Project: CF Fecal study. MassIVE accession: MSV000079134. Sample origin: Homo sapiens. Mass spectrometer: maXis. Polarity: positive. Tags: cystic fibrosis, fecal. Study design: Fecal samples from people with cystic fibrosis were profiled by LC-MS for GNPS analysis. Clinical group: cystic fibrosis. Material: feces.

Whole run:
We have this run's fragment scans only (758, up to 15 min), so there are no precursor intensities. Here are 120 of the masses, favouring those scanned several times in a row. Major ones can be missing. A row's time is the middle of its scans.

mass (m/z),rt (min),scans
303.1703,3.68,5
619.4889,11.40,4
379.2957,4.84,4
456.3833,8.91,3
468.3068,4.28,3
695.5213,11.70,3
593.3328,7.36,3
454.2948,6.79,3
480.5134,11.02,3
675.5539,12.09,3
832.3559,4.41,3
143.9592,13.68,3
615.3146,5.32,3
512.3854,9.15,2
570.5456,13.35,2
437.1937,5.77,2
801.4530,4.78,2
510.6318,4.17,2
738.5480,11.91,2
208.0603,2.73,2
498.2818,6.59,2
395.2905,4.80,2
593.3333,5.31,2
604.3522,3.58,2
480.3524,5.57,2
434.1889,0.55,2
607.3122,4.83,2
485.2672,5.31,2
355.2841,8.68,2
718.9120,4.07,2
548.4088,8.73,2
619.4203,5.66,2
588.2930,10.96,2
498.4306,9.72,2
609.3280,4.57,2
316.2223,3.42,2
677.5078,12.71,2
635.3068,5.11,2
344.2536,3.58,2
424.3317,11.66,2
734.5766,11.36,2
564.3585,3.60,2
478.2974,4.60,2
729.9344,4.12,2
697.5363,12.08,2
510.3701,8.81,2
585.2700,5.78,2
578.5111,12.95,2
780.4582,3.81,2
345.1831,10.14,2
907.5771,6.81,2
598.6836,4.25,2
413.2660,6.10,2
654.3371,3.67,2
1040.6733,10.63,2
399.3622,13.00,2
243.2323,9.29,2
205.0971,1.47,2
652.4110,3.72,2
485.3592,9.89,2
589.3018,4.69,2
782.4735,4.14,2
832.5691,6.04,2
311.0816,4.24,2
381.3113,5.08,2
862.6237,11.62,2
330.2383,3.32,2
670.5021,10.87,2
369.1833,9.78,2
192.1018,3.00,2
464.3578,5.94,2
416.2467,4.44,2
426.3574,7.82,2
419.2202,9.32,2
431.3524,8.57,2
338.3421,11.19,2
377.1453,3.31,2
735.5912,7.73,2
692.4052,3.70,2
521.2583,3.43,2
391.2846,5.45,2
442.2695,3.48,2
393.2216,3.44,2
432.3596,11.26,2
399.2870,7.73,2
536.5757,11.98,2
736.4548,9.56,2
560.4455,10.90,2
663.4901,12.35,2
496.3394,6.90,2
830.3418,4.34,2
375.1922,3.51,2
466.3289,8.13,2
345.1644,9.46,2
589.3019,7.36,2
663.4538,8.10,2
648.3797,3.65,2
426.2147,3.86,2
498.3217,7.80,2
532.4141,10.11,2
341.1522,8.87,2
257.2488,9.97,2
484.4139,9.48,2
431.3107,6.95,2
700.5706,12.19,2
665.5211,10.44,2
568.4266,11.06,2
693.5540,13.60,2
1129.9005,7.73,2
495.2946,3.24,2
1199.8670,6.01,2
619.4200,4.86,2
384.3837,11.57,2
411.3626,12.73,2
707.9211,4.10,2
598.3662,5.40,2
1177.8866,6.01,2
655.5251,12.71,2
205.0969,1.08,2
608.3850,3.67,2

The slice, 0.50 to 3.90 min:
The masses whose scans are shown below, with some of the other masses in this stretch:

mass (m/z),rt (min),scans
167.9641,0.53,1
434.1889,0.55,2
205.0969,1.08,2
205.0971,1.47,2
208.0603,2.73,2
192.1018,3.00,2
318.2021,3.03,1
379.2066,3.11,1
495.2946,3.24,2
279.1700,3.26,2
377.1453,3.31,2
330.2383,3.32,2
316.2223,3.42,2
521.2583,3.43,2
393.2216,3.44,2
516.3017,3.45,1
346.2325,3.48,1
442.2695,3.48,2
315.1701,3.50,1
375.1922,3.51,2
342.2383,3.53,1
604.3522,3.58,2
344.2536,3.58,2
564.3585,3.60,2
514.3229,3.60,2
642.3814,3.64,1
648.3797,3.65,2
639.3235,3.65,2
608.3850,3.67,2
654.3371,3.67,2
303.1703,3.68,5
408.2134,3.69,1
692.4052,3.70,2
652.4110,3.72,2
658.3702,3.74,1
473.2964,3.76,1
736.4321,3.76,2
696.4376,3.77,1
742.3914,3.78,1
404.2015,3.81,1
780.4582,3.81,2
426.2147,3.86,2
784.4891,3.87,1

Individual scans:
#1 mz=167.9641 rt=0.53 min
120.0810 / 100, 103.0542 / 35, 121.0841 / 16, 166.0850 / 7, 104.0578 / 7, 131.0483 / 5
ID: No formula scored well. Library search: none.

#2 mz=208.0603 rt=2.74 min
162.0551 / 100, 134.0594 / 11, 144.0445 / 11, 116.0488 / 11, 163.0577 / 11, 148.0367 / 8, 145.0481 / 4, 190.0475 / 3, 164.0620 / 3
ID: Likely formula C10H9NO4 ([M+H]+, ion C10H10NO4+). (p = 0.99). Class: Indoles and derivatives.
Ranked candidates for C10H9NO4 [M+H]+:
- 2-(7-hydroxy-2-oxo-1,3-dihydroindol-3-yl)acetic acid, O=C(O)CC1C(=O)Nc2c(O)cccc21 14%
- 2-(6-hydroxy-2-oxo-1,3-dihydroindol-3-yl)acetic acid, O=C(O)CC1C(=O)Nc2cc(O)ccc21 5%
- 2-(5-hydroxy-2-oxo-1,3-dihydroindol-3-yl)acetic acid, O=C(O)CC1C(=O)Nc2ccc(O)cc21 (in silico) 3%
- not listed 78%
Peak assignments:
- 162.0551 = C9H8NO2+ (CH2O2 lost)
- 144.0445 = C9H6NO+ (CH2O2 + H2O lost)
- 134.0594 = C8H8NO+ (C2H2O3 lost)
- 116.0488 = C8H6N+ (C2H4O4 lost)

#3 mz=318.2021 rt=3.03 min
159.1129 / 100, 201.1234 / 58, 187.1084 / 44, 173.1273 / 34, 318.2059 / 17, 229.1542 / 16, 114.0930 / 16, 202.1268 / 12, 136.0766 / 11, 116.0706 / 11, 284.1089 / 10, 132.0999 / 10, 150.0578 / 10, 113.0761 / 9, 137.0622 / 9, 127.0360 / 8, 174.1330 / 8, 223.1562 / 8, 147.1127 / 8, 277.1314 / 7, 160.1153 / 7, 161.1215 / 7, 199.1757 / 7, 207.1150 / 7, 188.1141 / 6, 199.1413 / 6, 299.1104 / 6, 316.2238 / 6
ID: Likely formula C14H27N3O5 ([M+H]+, ion C14H28N3O5+). (p = 0.79). Class: Carboxylic acids and derivatives.
Ranked candidates for C14H27N3O5 [M+H]+:
- Val-Ser-Ile, CCC(C)C(NC(=O)C(CO)NC(=O)C(N)C(C)C)C(=O)O 7%
- Ser-Val-Ile, CCC(C)C(NC(=O)C(NC(=O)C(N)CO)C(C)C)C(=O)O 5%
- Ser-Val-Leu, CC(C)CC(NC(=O)C(NC(=O)C(N)CO)C(C)C)C(=O)O 4%
- not listed 84%
Peak assignments:
- 318.2059 = precursor
- 229.1542 = C11H21N2O3+ (C3H7NO2 lost)
- 201.1234 = C9H17N2O3+
- 187.1084 = C8H15N2O3+
- 173.1273 = C8H17N2O2+
- 159.1129 = C7H15N2O2+
- 147.1127 = C6H15N2O2+
- 136.0766 = C8H10NO+
- 116.0706 = C5H10NO2+

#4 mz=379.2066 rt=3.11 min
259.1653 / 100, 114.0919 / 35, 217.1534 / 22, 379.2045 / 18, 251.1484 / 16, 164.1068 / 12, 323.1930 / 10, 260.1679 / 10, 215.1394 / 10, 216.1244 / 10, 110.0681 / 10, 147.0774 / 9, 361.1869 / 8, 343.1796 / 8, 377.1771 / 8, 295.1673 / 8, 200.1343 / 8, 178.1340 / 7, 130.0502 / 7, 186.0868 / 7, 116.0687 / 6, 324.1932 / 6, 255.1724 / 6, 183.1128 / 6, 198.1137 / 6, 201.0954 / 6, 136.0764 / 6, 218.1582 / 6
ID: Precursor loses C6H10O5 to 217.1534. By mass alone: 136.0764 C8H10NO+, 130.0502 C5H8NO3+, 114.0919 C6H12NO+. No formula scored well. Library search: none.

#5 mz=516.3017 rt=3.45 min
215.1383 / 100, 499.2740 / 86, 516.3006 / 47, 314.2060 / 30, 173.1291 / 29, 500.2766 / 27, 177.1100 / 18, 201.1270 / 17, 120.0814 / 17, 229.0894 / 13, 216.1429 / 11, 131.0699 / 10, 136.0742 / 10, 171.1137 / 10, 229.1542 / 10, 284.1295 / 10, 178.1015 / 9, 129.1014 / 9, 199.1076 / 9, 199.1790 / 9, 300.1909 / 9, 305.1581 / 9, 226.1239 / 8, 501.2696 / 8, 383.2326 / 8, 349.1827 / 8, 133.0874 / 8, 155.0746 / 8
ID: Ion formula probably C22H46NO12+. A better scan would help confirm this. Much of the strong signal is not assigned to this ion.

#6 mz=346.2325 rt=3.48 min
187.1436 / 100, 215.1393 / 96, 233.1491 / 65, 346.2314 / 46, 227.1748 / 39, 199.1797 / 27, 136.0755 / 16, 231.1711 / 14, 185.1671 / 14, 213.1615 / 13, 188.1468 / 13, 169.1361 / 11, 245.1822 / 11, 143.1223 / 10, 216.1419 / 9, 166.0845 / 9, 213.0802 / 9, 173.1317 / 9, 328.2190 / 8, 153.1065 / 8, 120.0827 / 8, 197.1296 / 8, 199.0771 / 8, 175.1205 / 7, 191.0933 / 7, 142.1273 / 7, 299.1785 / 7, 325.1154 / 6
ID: Likely formula C16H31N3O5 ([M+H]+, ion C16H32N3O5+). (p = 0.96).
Peak assignments:
- 346.2314 = precursor
- 233.1491 = C10H21N2O4+
- 231.1711 = C11H23N2O3+
- 227.1748 = C12H23N2O2+
- 215.1393 = C10H19N2O3+
- 199.1797 = C11H23N2O+
- 197.1296 = C10H17N2O2+
- 187.1436 = C9H19N2O2+
- 173.1317 = C13H17+
- 136.0755 = C8H10NO+

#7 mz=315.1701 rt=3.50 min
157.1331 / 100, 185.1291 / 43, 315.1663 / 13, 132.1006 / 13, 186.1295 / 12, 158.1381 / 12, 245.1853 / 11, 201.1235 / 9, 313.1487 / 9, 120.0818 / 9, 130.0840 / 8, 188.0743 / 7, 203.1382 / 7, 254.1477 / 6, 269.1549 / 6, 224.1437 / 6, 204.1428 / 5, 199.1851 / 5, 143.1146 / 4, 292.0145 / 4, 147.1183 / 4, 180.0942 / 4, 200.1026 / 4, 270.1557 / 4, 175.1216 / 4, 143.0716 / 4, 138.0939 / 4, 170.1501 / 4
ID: By mass alone: 120.0818 C8H10N+. Tentative formulas, best first: C18H23N2O3+ 0.39. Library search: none.

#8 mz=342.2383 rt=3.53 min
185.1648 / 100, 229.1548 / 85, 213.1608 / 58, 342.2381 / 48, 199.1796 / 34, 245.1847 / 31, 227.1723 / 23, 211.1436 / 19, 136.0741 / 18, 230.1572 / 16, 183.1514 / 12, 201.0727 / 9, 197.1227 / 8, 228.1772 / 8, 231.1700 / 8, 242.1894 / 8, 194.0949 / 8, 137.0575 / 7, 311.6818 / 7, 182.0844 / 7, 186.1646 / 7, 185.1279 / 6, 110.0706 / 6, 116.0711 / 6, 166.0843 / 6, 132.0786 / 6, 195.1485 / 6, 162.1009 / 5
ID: Tentatively diprotin A, CCC(C)C(N)C(=O)N1CCCC1C(=O)NC(C(=O)O)C(C)CC or a related isomer (C17H31N3O4, [M+H]+). (p = 0.58). Class: Carboxylic acids and derivatives.
Ranked candidates for C17H31N3O4 [M+H]+:
- diprotin A, CCC(C)C(N)C(=O)N1CCCC1C(=O)NC(C(=O)O)C(C)CC 15%
- not listed 85%
Peak assignments:
- 342.2381 = precursor
- 245.1847 = C12H25N2O3+ (C5H7NO lost)
- 231.1700 = C11H23N2O3+
- 229.1548 = C11H21N2O3+
- 213.1608 = C11H21N2O2+
- 211.1436 = C11H19N2O2+
- 199.1796 = C11H23N2O+
- 195.1485 = C11H19N2O+
- 185.1648 = C10H21N2O+
- 185.1279 = C9H17N2O2+
- 116.0711 = C5H10NO2+
- 110.0706 = C5H8N3+

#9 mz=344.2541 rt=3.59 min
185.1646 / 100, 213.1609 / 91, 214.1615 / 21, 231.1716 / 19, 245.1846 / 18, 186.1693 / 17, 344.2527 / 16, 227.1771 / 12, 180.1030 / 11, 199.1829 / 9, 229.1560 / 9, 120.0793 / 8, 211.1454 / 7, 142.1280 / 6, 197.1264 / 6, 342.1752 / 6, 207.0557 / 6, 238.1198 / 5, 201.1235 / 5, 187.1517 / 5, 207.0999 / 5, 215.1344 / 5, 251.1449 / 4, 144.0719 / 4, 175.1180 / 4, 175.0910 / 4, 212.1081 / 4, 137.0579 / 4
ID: Likely formula C17H33N3O4 ([M+H]+, ion C17H34N3O4+). (p = 0.94). Class: Polypeptides.
Peak assignments:
- 344.2527 = precursor
- 245.1846 = C12H25N2O3+ (C5H9NO lost)
- 231.1716 = C11H23N2O3+
- 229.1560 = C11H21N2O3+
- 213.1609 = C11H21N2O2+
- 211.1454 = C11H19N2O2+
- 201.1235 = C9H17N2O3+
- 185.1646 = C10H21N2O+
- 180.1030 = C10H14NO2+

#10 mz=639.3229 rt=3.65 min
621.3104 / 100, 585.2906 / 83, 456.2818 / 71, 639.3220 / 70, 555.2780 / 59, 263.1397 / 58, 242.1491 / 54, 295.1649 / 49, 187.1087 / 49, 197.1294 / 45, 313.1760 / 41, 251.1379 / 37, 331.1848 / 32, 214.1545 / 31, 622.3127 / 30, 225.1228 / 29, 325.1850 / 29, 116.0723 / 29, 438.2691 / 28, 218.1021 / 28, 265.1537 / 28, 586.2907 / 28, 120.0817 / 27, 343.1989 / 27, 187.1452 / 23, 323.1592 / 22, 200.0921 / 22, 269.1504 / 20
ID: Best formula C35H39FN8O3 as [M+H]+; not identified further.
Peak assignments:
- 639.3220 = precursor
- 621.3104 = C35H38FN8O2+ (H2O lost)
- 585.2906 = C35H34FN8+ (3 H2O lost)
- 555.2780 = C33H36FN4O3+ (C2H4N4 lost)
- 456.2818 = C30H35FN3+
- 438.2691 = C25H33FN5O+
- 331.1848 = C24H24F+
- 242.1491 = C11H20N3O3+
- 214.1545 = C10H20N3O2+
- 200.0921 = C10H10N5+
- 187.1452 = C9H19N2O2+

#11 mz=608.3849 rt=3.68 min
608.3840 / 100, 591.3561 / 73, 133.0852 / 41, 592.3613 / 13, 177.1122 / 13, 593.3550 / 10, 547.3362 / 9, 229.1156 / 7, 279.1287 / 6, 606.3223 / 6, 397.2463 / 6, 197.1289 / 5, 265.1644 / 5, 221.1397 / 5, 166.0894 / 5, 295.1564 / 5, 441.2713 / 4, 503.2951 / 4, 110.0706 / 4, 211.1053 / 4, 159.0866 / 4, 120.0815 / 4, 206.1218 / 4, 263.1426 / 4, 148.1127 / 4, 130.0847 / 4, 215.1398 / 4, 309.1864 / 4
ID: [M+NH4]+ of C26H54O14: HO-PEG13-OH, OCCOCCOCCOCCOCCOCCOCCOCCOCCOCCOCCOCCOCCO. (p = 1.00).
Ranked candidates for C26H54O14 [M+NH4]+:
- HO-PEG13-OH, OCCOCCOCCOCCOCCOCCOCCOCCOCCOCCOCCOCCOCCO 100%
- not listed 0%
Peak assignments:
- 608.3840 = precursor
- 591.3561 = C26H55O14+ (NH3 lost)
- 309.1864 = C21H25O2+
- 265.1644 = C12H25O6+
- 263.1426 = C19H19O+
- 221.1397 = C10H21O5+
- 177.1122 = C8H17O4+
- 133.0852 = C6H13O3+

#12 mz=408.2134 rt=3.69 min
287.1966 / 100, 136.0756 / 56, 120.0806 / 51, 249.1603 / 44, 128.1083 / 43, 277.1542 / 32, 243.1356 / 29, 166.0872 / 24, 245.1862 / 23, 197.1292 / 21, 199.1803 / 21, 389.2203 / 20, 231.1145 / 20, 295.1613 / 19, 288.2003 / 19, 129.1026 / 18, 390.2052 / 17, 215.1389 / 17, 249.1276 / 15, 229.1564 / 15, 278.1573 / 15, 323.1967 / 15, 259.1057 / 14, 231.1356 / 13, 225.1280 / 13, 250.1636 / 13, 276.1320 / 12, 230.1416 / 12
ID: Ion formula probably C20H30N3O6+. (p = 0.52).
Peak assignments:
- 323.1967 = C17H27N2O4+ (C3H3NO2 lost)
- 287.1966 = C14H27N2O4+
- 277.1542 = C15H21N2O3+
- 249.1603 = C14H21N2O2+
- 249.1276 = C18H17O+
- 245.1862 = C12H25N2O3+
- 243.1356 = C14H17N3O+•
- 231.1356 = C13H17N3O+•
- 230.1416 = C14H18N2O+•
- 229.1564 = C14H19N3+•
- 225.1280 = C16H17O+
- 215.1389 = C10H19N2O3+
- 199.1803 = C11H23N2O+
- 197.1292 = C10H17N2O2+
- 166.0872 = C9H12NO2+
- 136.0756 = C8H10NO+
- 129.1026 = C6H13N2O+
- 120.0806 = C8H10N+

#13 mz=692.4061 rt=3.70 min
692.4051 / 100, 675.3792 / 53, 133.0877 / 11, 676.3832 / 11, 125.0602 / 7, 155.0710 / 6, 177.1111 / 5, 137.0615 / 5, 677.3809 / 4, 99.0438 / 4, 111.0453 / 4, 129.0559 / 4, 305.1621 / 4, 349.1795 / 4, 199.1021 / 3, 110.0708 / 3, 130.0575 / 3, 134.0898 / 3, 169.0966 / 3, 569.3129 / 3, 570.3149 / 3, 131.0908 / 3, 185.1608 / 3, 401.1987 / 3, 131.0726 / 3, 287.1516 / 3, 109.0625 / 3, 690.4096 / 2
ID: The ion is C30H62NO16+. (p = 0.95).
Peak assignments:
- 692.4051 = precursor
- 675.3792 = C30H59O16+ (NH3 lost)
- 401.1987 = C16H33O11+
- 349.1795 = C23H25O3+
- 177.1111 = C8H17O4+
- 155.0710 = C8H11O3+
- 125.0602 = C7H9O2+
- 99.0438 = C5H7O2+

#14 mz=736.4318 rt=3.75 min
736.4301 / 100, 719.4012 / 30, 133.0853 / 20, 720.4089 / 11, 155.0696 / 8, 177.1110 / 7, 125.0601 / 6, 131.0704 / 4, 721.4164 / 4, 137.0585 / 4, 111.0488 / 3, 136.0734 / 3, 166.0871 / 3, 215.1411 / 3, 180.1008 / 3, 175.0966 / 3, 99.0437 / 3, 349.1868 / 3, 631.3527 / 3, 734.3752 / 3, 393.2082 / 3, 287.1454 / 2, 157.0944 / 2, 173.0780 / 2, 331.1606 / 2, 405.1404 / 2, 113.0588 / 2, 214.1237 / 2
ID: Precursor loses NH3 to 719.4012. By mass alone: 166.0871 C9H12NO2+, 125.0601 C7H9O2+. No formula scored well. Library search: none.

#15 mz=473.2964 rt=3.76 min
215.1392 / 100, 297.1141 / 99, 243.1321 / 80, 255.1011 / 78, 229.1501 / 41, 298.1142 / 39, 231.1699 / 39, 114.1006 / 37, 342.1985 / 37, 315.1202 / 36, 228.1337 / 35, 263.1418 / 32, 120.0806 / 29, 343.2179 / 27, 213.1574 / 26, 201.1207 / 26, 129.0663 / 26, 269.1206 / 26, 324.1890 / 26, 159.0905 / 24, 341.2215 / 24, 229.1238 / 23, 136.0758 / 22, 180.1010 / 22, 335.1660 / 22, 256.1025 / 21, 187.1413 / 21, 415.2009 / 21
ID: Likely formula C22H40N4O7 ([M+H]+, ion C22H41N4O7+). A better scan would help confirm this. (p = 0.91).
Peak assignments:
- 343.2179 = C12H31N4O7+
- 341.2215 = C21H29N2O2+
- 315.1202 = C13H19N2O7+
- 298.1142 = C13H18N2O6+•
- 255.1011 = C16H15O3+
- 243.1321 = C11H19N2O4+
- 231.1699 = C11H23N2O3+
- 229.1238 = C15H17O2+
- 228.1337 = C10H18N3O3+
- 215.1392 = C10H19N2O3+
- 180.1010 = C10H14NO2+
- 159.0905 = C10H11N2+
- 136.0758 = C8H10NO+
- 129.0663 = C5H9N2O2+
- 120.0806 = C8H10N+

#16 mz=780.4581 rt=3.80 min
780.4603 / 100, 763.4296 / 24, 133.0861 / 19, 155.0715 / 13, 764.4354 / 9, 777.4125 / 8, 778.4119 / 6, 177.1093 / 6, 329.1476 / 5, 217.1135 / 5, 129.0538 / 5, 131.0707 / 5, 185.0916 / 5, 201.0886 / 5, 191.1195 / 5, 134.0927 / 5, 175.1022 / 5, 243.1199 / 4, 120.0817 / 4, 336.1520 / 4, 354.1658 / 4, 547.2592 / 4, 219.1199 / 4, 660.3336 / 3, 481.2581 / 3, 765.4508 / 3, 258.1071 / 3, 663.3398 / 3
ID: Precursor loses NH3 to 763.4296. By mass alone: 131.0707 C6H11O3+, 120.0817 C8H10N+. No formula scored well. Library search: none.

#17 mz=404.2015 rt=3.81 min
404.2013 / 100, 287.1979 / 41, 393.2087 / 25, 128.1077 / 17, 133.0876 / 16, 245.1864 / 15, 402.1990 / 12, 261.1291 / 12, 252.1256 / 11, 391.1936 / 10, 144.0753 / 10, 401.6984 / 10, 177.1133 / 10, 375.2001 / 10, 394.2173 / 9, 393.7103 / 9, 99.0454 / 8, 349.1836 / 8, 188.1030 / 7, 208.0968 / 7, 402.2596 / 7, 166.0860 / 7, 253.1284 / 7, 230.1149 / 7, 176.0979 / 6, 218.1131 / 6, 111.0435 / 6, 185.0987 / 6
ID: By mass alone: 128.1077 C7H14NO+. No formula scored well. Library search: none.

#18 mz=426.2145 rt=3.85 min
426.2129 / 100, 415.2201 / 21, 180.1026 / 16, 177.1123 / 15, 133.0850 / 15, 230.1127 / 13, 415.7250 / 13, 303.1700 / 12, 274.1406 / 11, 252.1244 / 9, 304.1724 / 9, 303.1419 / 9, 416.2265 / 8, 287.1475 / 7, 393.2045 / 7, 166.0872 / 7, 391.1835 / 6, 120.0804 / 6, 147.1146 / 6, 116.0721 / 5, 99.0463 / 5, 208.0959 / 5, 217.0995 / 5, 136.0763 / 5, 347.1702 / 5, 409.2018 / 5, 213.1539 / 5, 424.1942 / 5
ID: By mass alone: 166.0872 C9H12NO2+, 136.0763 C8H10NO+, 120.0804 C8H10N+. No formula scored well. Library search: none.

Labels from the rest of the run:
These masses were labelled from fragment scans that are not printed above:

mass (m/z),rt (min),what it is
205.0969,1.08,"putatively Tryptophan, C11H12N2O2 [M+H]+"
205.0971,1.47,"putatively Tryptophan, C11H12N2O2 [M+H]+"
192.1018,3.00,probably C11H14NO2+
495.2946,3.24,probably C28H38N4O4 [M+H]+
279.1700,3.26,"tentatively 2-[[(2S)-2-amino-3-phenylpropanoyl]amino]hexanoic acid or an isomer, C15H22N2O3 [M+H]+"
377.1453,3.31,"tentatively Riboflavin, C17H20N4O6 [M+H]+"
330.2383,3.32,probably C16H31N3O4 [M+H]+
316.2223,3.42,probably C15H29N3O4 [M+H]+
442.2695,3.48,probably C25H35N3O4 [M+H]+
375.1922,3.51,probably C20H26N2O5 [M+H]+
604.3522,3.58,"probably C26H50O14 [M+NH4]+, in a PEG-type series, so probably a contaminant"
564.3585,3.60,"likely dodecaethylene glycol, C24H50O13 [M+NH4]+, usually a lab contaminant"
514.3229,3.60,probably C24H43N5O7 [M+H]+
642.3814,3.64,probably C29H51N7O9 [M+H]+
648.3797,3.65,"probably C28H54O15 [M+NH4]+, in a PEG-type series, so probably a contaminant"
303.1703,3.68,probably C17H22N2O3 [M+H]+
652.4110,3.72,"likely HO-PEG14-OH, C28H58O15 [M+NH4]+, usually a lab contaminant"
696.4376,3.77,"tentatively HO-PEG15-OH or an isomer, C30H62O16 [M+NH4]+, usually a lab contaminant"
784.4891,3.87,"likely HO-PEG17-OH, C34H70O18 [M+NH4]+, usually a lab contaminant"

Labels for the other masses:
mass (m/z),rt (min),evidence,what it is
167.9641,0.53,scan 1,unknown
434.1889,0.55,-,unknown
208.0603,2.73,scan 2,probably C10H9NO4 [M+H]+
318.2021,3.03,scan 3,probably C14H27N3O5 [M+H]+
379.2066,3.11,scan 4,unknown
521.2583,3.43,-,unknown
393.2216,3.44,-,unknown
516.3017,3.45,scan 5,"tentatively C22H46NO12+ (the spectrum may be mixed), in a PEG-type series, so probably a contaminant"
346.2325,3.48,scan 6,probably C16H31N3O5 [M+H]+
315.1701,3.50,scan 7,unknown
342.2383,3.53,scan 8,"tentatively diprotin A or an isomer, C17H31N3O4 [M+H]+"
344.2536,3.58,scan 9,probably C17H33N3O4 [M+H]+
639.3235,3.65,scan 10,probably C35H39FN8O3 [M+H]+
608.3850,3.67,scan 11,"HO-PEG13-OH, C26H54O14 [M+NH4]+, usually a lab contaminant"
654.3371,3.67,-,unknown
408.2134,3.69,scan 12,tentatively C20H30N3O6+
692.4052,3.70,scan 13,"C30H62NO16+, in a PEG-type series, so probably a contaminant"
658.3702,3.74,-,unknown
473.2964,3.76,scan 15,probably C22H40N4O7 [M+H]+
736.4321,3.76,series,"likely a PEG-type polymer or detergent, in a series 44.026 Da apart in neutral mass"
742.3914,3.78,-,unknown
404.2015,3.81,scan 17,unknown
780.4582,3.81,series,"likely a PEG-type polymer or detergent, in a series 44.026 Da apart in neutral mass"
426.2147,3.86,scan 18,unknown